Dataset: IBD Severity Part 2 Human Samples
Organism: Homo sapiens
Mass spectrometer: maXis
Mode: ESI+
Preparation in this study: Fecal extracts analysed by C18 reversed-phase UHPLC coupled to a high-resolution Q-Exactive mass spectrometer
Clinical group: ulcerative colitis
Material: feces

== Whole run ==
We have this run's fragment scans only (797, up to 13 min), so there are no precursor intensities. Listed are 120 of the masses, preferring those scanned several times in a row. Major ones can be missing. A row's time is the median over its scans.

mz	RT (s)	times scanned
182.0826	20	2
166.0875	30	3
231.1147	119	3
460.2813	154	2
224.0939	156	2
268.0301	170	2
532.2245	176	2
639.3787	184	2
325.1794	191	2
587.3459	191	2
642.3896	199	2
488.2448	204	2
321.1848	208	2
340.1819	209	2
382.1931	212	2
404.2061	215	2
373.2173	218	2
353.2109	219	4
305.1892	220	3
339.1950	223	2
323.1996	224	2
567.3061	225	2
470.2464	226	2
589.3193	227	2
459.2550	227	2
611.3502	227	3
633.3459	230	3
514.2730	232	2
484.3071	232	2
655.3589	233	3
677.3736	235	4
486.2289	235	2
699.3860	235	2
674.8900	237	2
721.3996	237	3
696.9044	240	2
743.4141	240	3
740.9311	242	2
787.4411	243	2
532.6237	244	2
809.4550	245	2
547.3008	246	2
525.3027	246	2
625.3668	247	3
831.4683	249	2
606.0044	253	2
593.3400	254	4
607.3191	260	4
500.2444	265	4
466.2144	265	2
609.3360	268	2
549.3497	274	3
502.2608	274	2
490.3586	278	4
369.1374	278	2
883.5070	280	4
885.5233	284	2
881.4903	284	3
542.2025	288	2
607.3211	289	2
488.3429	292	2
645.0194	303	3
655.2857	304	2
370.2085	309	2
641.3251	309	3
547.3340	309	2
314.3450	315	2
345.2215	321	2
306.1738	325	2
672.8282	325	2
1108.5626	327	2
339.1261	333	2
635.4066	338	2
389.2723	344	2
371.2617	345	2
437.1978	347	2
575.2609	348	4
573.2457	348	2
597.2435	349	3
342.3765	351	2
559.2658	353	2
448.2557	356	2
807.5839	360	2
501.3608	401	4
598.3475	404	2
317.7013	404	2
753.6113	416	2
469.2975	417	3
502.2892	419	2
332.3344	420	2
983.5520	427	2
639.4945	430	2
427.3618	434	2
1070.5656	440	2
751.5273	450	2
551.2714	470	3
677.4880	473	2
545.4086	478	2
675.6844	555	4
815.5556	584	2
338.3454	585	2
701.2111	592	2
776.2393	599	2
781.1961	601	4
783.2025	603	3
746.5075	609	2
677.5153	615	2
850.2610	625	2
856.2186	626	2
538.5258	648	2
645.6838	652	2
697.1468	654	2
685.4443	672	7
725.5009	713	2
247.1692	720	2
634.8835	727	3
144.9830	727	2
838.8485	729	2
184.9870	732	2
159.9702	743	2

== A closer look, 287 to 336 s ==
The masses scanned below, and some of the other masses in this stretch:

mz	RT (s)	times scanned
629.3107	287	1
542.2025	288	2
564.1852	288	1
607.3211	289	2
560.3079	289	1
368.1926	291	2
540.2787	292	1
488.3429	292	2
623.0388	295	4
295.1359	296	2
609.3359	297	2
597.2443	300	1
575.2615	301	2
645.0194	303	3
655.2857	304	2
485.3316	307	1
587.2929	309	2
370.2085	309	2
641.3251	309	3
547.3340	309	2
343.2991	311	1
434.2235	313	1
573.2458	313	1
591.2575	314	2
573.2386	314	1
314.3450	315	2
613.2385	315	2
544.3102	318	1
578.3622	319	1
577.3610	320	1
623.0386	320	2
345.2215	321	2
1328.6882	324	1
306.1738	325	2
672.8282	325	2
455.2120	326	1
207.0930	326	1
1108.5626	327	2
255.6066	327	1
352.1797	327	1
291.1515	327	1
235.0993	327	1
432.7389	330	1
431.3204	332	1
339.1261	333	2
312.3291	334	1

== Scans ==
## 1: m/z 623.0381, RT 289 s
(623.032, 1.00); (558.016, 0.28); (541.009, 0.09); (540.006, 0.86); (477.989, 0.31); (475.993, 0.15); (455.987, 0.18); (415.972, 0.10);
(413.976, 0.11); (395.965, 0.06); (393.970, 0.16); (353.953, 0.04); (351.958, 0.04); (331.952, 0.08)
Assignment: Reads as inorganic or metal-containing ion. A better scan would help confirm this.

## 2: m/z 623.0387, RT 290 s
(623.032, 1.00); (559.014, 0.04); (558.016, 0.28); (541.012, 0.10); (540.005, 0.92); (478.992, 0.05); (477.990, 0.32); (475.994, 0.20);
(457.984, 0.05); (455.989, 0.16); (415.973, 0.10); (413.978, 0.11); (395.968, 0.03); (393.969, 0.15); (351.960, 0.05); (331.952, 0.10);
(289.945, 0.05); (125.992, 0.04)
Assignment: Reads as inorganic or metal-containing ion. A better scan would help confirm this.

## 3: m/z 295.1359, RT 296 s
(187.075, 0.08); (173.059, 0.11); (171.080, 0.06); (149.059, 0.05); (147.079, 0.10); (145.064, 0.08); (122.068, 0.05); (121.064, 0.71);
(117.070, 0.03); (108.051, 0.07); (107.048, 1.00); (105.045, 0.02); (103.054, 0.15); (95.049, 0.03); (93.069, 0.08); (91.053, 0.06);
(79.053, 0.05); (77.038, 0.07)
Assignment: Ion C19H19O3+, likely [M+H]+ of C19H18O3; structure open.
Fragment ions: m/z 187.075 C12H11O2+ | m/z 173.059 C11H9O2+ | m/z 171.080 C12H11O+ | m/z 149.059 C9H9O2+ | m/z 147.079 C10H11O+ | m/z 145.064 C10H9O+ | m/z 121.064 C8H9O+ | m/z 107.048 C7H7O+ | m/z 103.054 C8H7+ | m/z 93.069 C7H9+ | m/z 91.053 C7H7+ | m/z 79.053 C6H7+ | m/z 77.038 C6H5+

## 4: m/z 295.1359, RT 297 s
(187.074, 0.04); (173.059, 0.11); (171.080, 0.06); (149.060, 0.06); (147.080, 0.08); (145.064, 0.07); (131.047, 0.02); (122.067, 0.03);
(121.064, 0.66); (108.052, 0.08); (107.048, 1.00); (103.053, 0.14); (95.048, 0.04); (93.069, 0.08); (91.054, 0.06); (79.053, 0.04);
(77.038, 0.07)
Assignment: Ion C19H19O3+, likely [M+H]+ of C19H18O3; structure open.
Fragment ions: m/z 187.074 C12H11O2+ | m/z 173.059 C11H9O2+ | m/z 171.080 C12H11O+ | m/z 149.060 C9H9O2+ | m/z 147.080 C10H11O+ | m/z 145.064 C10H9O+ | m/z 121.064 C8H9O+ | m/z 107.048 C7H7O+ | m/z 103.053 C8H7+ | m/z 93.069 C7H9+ | m/z 91.054 C7H7+ | m/z 77.038 C6H5+

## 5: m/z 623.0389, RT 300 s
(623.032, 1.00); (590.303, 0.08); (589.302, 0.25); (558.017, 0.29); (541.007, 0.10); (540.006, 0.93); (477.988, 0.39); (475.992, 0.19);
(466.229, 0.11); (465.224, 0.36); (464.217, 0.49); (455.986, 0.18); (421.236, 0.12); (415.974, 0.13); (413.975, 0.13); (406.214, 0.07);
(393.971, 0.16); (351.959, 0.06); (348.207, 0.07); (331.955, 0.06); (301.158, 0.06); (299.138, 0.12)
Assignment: Reads as inorganic or metal-containing ion. A better scan would help confirm this.

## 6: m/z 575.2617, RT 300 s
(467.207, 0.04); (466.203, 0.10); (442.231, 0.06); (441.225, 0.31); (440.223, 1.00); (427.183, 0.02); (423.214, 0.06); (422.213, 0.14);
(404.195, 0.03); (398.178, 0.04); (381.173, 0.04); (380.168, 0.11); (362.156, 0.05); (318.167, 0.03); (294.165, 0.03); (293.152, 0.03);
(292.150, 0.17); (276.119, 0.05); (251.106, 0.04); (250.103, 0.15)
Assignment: [M+H]+ of C33H35FN2O6; best candidate, uncertain: para-Hydroxyatorvastatin, CC(C)c1c(C(=O)Nc2ccc(O)cc2)c(-c2ccccc2)c(-c2ccc(F)cc2)n1CCC(O)CC(O)CC(=O)O. Likely class: Pyrroles.
Candidates for C33H35FN2O6 [M+H]+, with the chance of each: para-Hydroxyatorvastatin, CC(C)c1c(C(=O)Nc2ccc(O)cc2)c(-c2ccccc2)c(-c2ccc(F)cc2)n1CCC(O)CC(O)CC(=O)O, p=55% | ortho-Hydroxyatorvastatin, CC(C)c1c(C(=O)Nc2ccccc2O)c(-c2ccccc2)c(-c2ccc(F)cc2)n1CCC(O)CC(O)CC(=O)O, p=12% | other, p=33%

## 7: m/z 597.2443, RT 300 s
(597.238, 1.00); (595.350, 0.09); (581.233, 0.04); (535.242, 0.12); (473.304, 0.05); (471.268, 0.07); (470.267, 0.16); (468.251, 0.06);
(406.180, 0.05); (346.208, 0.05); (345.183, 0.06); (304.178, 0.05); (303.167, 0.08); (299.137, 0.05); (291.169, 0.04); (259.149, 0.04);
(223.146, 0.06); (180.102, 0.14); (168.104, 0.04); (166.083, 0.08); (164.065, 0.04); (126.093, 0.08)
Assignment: Elutes with scan 6, and the two masses fit one molecule, C33H35FN2O6, as [M+H]+ there and [M+Na]+ here. [M+Na]+ of C33H35FN2O6, probably para-Hydroxyatorvastatin, CC(C)c1c(C(=O)Nc2ccc(O)cc2)c(-c2ccccc2)c(-c2ccc(F)cc2)n1CCC(O)CC(O)CC(=O)O. Likely class: Pyrroles. This ion alone may not settle the call.
Fragment ions: m/z 597.238 precursor | m/z 166.083 C7H13NNaO2+

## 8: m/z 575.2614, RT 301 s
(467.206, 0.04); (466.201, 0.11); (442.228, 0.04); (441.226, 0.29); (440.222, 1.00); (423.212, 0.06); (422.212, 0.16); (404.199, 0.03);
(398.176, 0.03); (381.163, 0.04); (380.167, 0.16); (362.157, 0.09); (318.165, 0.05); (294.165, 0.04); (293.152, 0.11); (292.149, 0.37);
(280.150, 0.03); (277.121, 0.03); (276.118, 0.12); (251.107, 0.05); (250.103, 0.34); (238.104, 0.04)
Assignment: Appears at about the same time as scan 7, and the two masses fit one molecule, C33H35FN2O6, as [M+Na]+ there and [M+H]+ here. [M+H]+ of C33H35FN2O6; best candidate, uncertain: para-Hydroxyatorvastatin, CC(C)c1c(C(=O)Nc2ccc(O)cc2)c(-c2ccccc2)c(-c2ccc(F)cc2)n1CCC(O)CC(O)CC(=O)O. Likely class: Pyrroles.
Candidates for C33H35FN2O6 [M+H]+, with the chance of each: para-Hydroxyatorvastatin, CC(C)c1c(C(=O)Nc2ccc(O)cc2)c(-c2ccccc2)c(-c2ccc(F)cc2)n1CCC(O)CC(O)CC(=O)O, p=56% | ortho-Hydroxyatorvastatin, CC(C)c1c(C(=O)Nc2ccccc2O)c(-c2ccccc2)c(-c2ccc(F)cc2)n1CCC(O)CC(O)CC(=O)O, p=12% | other, p=32%
Fragment ions: m/z 292.149 C20H19FN+ | m/z 250.103 C17H13FN+

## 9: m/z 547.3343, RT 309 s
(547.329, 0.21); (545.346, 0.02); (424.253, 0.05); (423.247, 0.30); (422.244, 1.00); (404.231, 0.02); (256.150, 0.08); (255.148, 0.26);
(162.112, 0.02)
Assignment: Ion C32H43N4O4+, likely [M+H]+ of C32H42N4O4; structure open. Likely class: Tetrapyrroles and derivatives.
Fragment ions: m/z 547.329 precursor | m/z 255.148 C16H19N2O+

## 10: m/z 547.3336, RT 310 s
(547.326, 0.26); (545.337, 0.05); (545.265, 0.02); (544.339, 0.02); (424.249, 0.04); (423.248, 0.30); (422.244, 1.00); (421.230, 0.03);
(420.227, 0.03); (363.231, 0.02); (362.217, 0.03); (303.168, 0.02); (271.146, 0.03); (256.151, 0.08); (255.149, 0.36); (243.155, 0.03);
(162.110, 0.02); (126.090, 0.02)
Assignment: Ion C32H43N4O4+, likely [M+H]+ of C32H42N4O4; structure open. Likely class: Tetrapyrroles and derivatives.
Fragment ions: m/z 547.326 precursor | m/z 255.149 C16H19N2O+

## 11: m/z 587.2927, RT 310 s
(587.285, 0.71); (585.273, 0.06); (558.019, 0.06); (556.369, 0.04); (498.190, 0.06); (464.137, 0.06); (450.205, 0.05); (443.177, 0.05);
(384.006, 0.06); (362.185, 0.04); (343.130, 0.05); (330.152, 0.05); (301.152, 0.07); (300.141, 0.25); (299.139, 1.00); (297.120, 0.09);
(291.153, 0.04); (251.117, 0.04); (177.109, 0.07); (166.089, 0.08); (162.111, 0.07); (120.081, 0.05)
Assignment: Ion C33H39N4O6+, likely [M+H]+ of C33H38N4O6; structure open. A better scan would help confirm this.
Candidates for C33H38N4O6 [M+H]+, with the chance of each: C=CC1=C(C)C(=O)NC1=Cc1[nH]c(Cc2[nH]c(CC3NC(=O)C(C=C)=C3C)c(C)c2CCC(=O)O)c(CCC(=O)O)c1C, p=27% | other, p=73%
Fragment ions: m/z 587.285 precursor | m/z 498.190 C30H28NO6+ | m/z 443.177 C30H23N2O2+ | m/z 291.153 C12H23N2O6+ | m/z 251.117 C16H15N2O+ | m/z 162.111 C7H16NO3+ | m/z 120.081 C8H10N+

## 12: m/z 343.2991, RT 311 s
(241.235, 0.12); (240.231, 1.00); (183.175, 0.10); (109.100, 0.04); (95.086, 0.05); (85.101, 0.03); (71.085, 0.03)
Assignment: Best ion formula, uncertain: C19H39N2O3+. A better scan would help confirm this.
Fragment ions: m/z 240.231 C15H30NO+ | m/z 183.175 C12H23O+ | m/z 109.100 C8H13+ | m/z 95.086 C7H11+

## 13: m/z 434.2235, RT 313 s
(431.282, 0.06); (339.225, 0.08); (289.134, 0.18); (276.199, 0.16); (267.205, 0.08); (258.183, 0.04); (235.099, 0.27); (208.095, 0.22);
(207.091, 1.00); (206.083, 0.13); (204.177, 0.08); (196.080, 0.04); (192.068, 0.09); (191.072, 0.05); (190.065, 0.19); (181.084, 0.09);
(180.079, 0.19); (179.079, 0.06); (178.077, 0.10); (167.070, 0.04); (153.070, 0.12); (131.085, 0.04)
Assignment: Best ion formula, uncertain: C24H28N5O3+. A better scan would help confirm this.
Candidates, with the chance of each: Valeryl-4-hydroxyvalsartan, CC(O)CCC(=O)N(Cc1ccc(-c2ccccc2-c2nn[nH]n2)cc1)C(C(=O)O)C(C)C as [M+H-H2O]+, p=28% | C=CCCC(=O)N(Cc1ccc(-c2ccccc2-c2nn[nH]n2)cc1)C(C(=O)O)C(C)C as [M+H]+, p=22% | other, p=50%
Fragment ions: m/z 289.134 C19H17N2O+ | m/z 258.183 C17H24NO+ | m/z 235.099 C14H11N4+ | m/z 207.091 C14H11N2+ | m/z 196.080 C7H10N5O2+ | m/z 190.065 C14H8N+ | m/z 180.079 C13H10N+ | m/z 179.079 C9H11N2O2+ | m/z 167.070 C9H11O3+ | m/z 153.070 C12H9+

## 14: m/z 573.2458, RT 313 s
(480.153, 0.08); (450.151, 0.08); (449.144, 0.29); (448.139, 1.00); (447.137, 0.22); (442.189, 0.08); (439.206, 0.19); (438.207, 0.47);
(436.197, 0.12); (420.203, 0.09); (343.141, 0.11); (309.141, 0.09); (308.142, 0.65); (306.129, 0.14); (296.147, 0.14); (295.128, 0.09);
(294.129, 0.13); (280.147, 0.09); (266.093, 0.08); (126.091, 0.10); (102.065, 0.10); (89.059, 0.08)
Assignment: Best ion formula, uncertain: C33H34FN2O6+. This ion alone may not settle the call.
Fragment ions: m/z 280.147 C19H19FN+ | m/z 266.093 C20H12N+ | m/z 126.091 C7H12NO+

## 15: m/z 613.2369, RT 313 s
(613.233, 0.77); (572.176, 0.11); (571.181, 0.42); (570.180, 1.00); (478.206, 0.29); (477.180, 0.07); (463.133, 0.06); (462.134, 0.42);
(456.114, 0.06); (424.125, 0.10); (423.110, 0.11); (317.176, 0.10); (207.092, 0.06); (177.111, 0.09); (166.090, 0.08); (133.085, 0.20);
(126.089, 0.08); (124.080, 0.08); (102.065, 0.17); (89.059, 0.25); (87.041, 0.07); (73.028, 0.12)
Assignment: Ion C33H35FN2NaO7+, likely [M+Na]+ of C33H35FN2O7; structure open. This ion alone may not settle the call.
Fragment ions: m/z 613.233 precursor | m/z 570.180 C31H30FNNaO7+ | m/z 73.028 C3H5O2+

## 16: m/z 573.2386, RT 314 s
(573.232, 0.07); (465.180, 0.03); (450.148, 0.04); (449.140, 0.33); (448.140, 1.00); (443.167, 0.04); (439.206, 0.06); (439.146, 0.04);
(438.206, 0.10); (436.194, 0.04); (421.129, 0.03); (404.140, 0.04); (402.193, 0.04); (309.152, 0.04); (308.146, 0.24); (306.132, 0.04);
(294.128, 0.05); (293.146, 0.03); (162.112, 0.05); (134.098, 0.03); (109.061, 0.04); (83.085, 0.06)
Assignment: Best ion formula, uncertain: C33H34FN2O6+. This ion alone may not settle the call.
Fragment ions: m/z 573.232 precursor | m/z 449.140 C26H22FO6+ | m/z 162.112 C7H16NO3+ | m/z 83.085 C6H11+

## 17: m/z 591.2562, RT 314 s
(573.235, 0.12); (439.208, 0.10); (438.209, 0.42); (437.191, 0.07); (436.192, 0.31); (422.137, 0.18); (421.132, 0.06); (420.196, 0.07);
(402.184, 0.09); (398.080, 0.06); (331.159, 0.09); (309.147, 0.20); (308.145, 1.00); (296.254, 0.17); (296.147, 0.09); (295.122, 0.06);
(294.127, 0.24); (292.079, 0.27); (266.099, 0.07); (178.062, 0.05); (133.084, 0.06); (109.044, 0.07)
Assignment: Appears at about the same time as scan 15, and the two masses fit one molecule, C33H35FN2O7, as [M+Na]+ there and [M+H]+ here. That would make the ion C33H36FN2O7+.
Fragment ions: m/z 573.235 C33H34FN2O6+ | m/z 422.137 C24H21FNO5+ | m/z 421.132 C23H21N2O6+ | m/z 331.159 C22H20FN2+ | m/z 109.044 C7H6F+

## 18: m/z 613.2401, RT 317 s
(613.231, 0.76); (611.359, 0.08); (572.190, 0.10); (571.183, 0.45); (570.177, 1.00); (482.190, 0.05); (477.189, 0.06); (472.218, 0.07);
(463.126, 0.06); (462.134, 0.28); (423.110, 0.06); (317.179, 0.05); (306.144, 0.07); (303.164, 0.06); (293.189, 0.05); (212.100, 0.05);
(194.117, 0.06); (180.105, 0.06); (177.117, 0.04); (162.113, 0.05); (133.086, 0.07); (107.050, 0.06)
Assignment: Best ion formula, uncertain: C33H35FN2NaO7+. This ion alone may not settle the call.
Fragment ions: m/z 613.231 precursor | m/z 571.183 C30H29FN2NaO7+ | m/z 162.113 C7H16NO3+

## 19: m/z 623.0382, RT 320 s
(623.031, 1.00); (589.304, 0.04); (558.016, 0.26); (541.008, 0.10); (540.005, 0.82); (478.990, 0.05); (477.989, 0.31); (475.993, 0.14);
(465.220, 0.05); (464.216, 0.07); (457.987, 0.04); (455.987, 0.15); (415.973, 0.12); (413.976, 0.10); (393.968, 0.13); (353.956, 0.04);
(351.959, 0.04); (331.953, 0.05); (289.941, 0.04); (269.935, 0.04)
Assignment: Reads as inorganic or metal-containing ion. A better scan would help confirm this.

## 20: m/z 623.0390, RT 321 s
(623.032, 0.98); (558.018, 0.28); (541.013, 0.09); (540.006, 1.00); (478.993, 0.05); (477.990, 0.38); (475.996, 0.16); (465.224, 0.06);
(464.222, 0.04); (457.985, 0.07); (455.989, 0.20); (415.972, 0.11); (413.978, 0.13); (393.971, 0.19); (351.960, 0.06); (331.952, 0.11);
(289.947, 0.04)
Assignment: Reads as inorganic or metal-containing ion. A better scan would help confirm this.

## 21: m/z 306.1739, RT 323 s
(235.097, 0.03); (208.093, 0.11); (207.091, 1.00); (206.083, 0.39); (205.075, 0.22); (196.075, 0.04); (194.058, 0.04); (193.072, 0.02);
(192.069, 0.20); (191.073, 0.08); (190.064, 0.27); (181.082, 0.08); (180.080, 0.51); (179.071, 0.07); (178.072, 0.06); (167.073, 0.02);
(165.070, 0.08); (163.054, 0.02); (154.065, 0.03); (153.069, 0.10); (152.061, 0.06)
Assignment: Ion C18H20N5+, likely [M+H]+ of C18H19N5; structure open. A better scan would help confirm this.
Fragment ions: m/z 207.091 C14H11N2+ | m/z 205.075 C14H9N2+ | m/z 190.064 C14H8N+ | m/z 180.080 C13H10N+ | m/z 165.070 C13H9+ | m/z 153.069 C12H9+

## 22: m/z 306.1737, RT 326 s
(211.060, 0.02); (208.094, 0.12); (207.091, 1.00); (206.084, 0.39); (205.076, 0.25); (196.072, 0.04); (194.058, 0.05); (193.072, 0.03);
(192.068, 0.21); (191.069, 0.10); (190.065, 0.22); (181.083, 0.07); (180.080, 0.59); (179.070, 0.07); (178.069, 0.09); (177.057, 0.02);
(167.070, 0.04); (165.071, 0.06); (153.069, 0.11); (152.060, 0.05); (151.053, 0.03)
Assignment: Ion C18H20N5+, likely [M+H]+ of C18H19N5; structure open. A better scan would help confirm this.
Fragment ions: m/z 207.091 C14H11N2+ | m/z 205.076 C14H9N2+ | m/z 190.065 C14H8N+ | m/z 180.080 C13H10N+ | m/z 153.069 C12H9+

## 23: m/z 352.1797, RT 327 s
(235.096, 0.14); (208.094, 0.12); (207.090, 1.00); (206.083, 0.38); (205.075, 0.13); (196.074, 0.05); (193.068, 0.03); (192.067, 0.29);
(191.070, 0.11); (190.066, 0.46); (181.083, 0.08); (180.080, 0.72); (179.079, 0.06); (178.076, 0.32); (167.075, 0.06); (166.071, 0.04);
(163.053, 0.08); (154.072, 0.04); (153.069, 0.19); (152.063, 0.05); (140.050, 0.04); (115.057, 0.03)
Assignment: [M+H]+ of C19H21N5O2; a weak lead is CC(C)C(NCc1ccc(-c2ccccc2-c2nn[nH]n2)cc1)C(=O)O or something close to it.
Candidates for C19H21N5O2 [M+H]+, with the chance of each: CC(C)C(NCc1ccc(-c2ccccc2-c2nn[nH]n2)cc1)C(=O)O, p=42% | other, p=58%
Fragment ions: m/z 235.096 C14H11N4+ | m/z 207.090 C14H11N2+ | m/z 205.075 C14H9N2+ | m/z 196.074 C13H10NO+ | m/z 190.066 C14H8N+ | m/z 180.080 C13H10N+ | m/z 166.071 C6H8N5O+ | m/z 163.053 C13H7+ | m/z 153.069 C12H9+

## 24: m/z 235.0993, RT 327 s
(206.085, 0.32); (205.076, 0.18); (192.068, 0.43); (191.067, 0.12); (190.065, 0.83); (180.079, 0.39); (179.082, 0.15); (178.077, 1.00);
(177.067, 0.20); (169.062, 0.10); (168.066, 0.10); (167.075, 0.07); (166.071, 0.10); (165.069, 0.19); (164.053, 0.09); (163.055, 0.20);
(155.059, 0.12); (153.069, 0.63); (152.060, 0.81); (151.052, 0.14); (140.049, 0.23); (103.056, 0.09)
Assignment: Ion C14H11N4+, likely [M+H]+ of C14H10N4; structure open.
Fragment ions: m/z 180.079 C13H10N+ | m/z 155.059 C10H7N2+ | m/z 153.069 C12H9+ | m/z 151.052 C12H7+ | m/z 140.049 C10H6N+

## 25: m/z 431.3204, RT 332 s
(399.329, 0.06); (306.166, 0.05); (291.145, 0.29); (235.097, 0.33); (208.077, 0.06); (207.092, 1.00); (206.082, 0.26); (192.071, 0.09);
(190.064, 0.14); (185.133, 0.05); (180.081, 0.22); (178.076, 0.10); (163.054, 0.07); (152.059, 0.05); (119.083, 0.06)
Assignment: Best ion formula, uncertain: C27H43O4+. A better scan would help confirm this. Much of the strong signal is not assigned to this ion.

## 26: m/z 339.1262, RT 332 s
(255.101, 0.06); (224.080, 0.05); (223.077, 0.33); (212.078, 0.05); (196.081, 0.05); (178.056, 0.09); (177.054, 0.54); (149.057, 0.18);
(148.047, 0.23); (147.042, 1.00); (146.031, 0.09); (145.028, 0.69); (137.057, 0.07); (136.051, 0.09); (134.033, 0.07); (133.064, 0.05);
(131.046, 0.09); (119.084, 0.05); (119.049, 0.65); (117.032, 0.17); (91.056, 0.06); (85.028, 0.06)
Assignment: [M+H]+ of C20H18O5, probably Demethoxycurcumin, COc1cc(C=CC(=O)CC(=O)C=Cc2ccc(O)cc2)ccc1O. Likely class: Diarylheptanoids.
Candidates for C20H18O5 [M+H]+, with the chance of each: Demethoxycurcumin, COc1cc(C=CC(=O)CC(=O)C=Cc2ccc(O)cc2)ccc1O, p=74% | other, p=26%
Fragment ions: m/z 255.101 C16H15O3+ | m/z 223.077 C15H11O2+ | m/z 177.054 C10H9O3+ feruloyl acylium | m/z 149.057 C9H9O2+ | m/z 147.042 C9H7O2+ coumaroyl acylium | m/z 145.028 C9H5O2+ | m/z 137.057 C8H9O2+ | m/z 133.064 C9H9O+ | m/z 119.084 C9H11+ | m/z 119.049 C8H7O+ | m/z 117.032 C8H5O+ | m/z 85.028 C4H5O2+

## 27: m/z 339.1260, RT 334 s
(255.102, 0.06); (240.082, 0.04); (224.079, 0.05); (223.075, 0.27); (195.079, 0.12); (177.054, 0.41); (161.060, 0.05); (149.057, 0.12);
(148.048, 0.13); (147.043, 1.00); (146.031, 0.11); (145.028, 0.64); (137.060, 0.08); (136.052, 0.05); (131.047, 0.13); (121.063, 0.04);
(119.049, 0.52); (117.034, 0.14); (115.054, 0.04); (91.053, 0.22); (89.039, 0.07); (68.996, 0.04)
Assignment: [M+H]+ of C20H18O5, probably Demethoxycurcumin, COc1cc(C=CC(=O)CC(=O)C=Cc2ccc(O)cc2)ccc1O. Likely class: Diarylheptanoids.
Candidates for C20H18O5 [M+H]+, with the chance of each: Demethoxycurcumin, COc1cc(C=CC(=O)CC(=O)C=Cc2ccc(O)cc2)ccc1O, p=74% | other, p=26%
Fragment ions: m/z 255.102 C16H15O3+ | m/z 223.075 C15H11O2+ | m/z 195.079 C14H11O+ | m/z 177.054 C10H9O3+ feruloyl acylium | m/z 161.060 C10H9O2+ | m/z 149.057 C9H9O2+ | m/z 147.043 C9H7O2+ coumaroyl acylium | m/z 145.028 C9H5O2+ | m/z 137.060 C8H9O2+ | m/z 131.047 C9H7O+ | m/z 119.049 C8H7O+ | m/z 117.034 C8H5O+ | m/z 91.053 C7H7+ benzyl/tropylium | m/z 89.039 C7H5+

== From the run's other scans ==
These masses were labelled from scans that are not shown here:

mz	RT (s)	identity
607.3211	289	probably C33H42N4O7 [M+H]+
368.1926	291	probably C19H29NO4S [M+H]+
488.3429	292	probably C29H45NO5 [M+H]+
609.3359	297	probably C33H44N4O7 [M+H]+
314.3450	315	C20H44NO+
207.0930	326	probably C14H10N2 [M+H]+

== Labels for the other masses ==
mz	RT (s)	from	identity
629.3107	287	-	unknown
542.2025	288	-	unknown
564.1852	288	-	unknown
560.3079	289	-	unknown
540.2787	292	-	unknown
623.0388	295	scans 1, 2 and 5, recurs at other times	probably an inorganic or metal-containing ion (perhaps background, or a peak's tail)
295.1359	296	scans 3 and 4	probably C19H18O3 [M+H]+
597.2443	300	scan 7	likely para-Hydroxyatorvastatin, C33H35FN2O6 [M+Na]+
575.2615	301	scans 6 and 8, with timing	probably [M+H]+ of the molecule that gives 597.2443 (likely para-Hydroxyatorvastatin)
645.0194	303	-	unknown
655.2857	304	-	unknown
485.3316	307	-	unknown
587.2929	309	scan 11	probably C33H38N4O6 [M+H]+
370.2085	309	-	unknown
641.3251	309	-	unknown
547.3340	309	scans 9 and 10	probably C32H42N4O4 [M+H]+
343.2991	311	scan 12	tentatively C19H39N2O3+
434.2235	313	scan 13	tentatively C24H28N5O3+
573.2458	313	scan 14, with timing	probably [M+H-H2O]+ of the molecule that gives 591.2575 (C33H35FN2O7)
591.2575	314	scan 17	probably C33H35FN2O7 [M+H]+
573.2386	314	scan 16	tentatively C33H34FN2O6+
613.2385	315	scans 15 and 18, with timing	probably [M+Na]+ of the molecule that gives 591.2575 (C33H35FN2O7)
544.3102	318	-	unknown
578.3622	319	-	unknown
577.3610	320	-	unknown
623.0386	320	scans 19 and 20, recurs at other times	probably an inorganic or metal-containing ion (perhaps background, or a peak's tail)
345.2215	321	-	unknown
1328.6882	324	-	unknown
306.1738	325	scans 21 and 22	probably C18H19N5 [M+H]+
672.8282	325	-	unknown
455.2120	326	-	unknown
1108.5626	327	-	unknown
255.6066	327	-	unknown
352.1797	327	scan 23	tentatively CC(C)C(NCc1ccc(-c2ccccc2-c2nn[nH]n2)cc1)C(=O)O or an isomer, C19H21N5O2 [M+H]+
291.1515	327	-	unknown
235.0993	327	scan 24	probably C14H10N4 [M+H]+
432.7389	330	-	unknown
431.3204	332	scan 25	tentatively C27H43O4+ (the spectrum may be mixed)
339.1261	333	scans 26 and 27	likely Demethoxycurcumin, C20H18O5 [M+H]+
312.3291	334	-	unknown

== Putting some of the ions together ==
- At 300 s, 2 masses probably come from one molecule, likely para-Hydroxyatorvastatin (C33H35FN2O6): 597.2443 [M+Na]+ and 575.2615 [M+H]+.
- At 314 s, 3 masses probably come from one molecule, C33H35FN2O7: 591.2575 [M+H]+, 613.2385 [M+Na]+ and 573.2458 [M+H-H2O]+.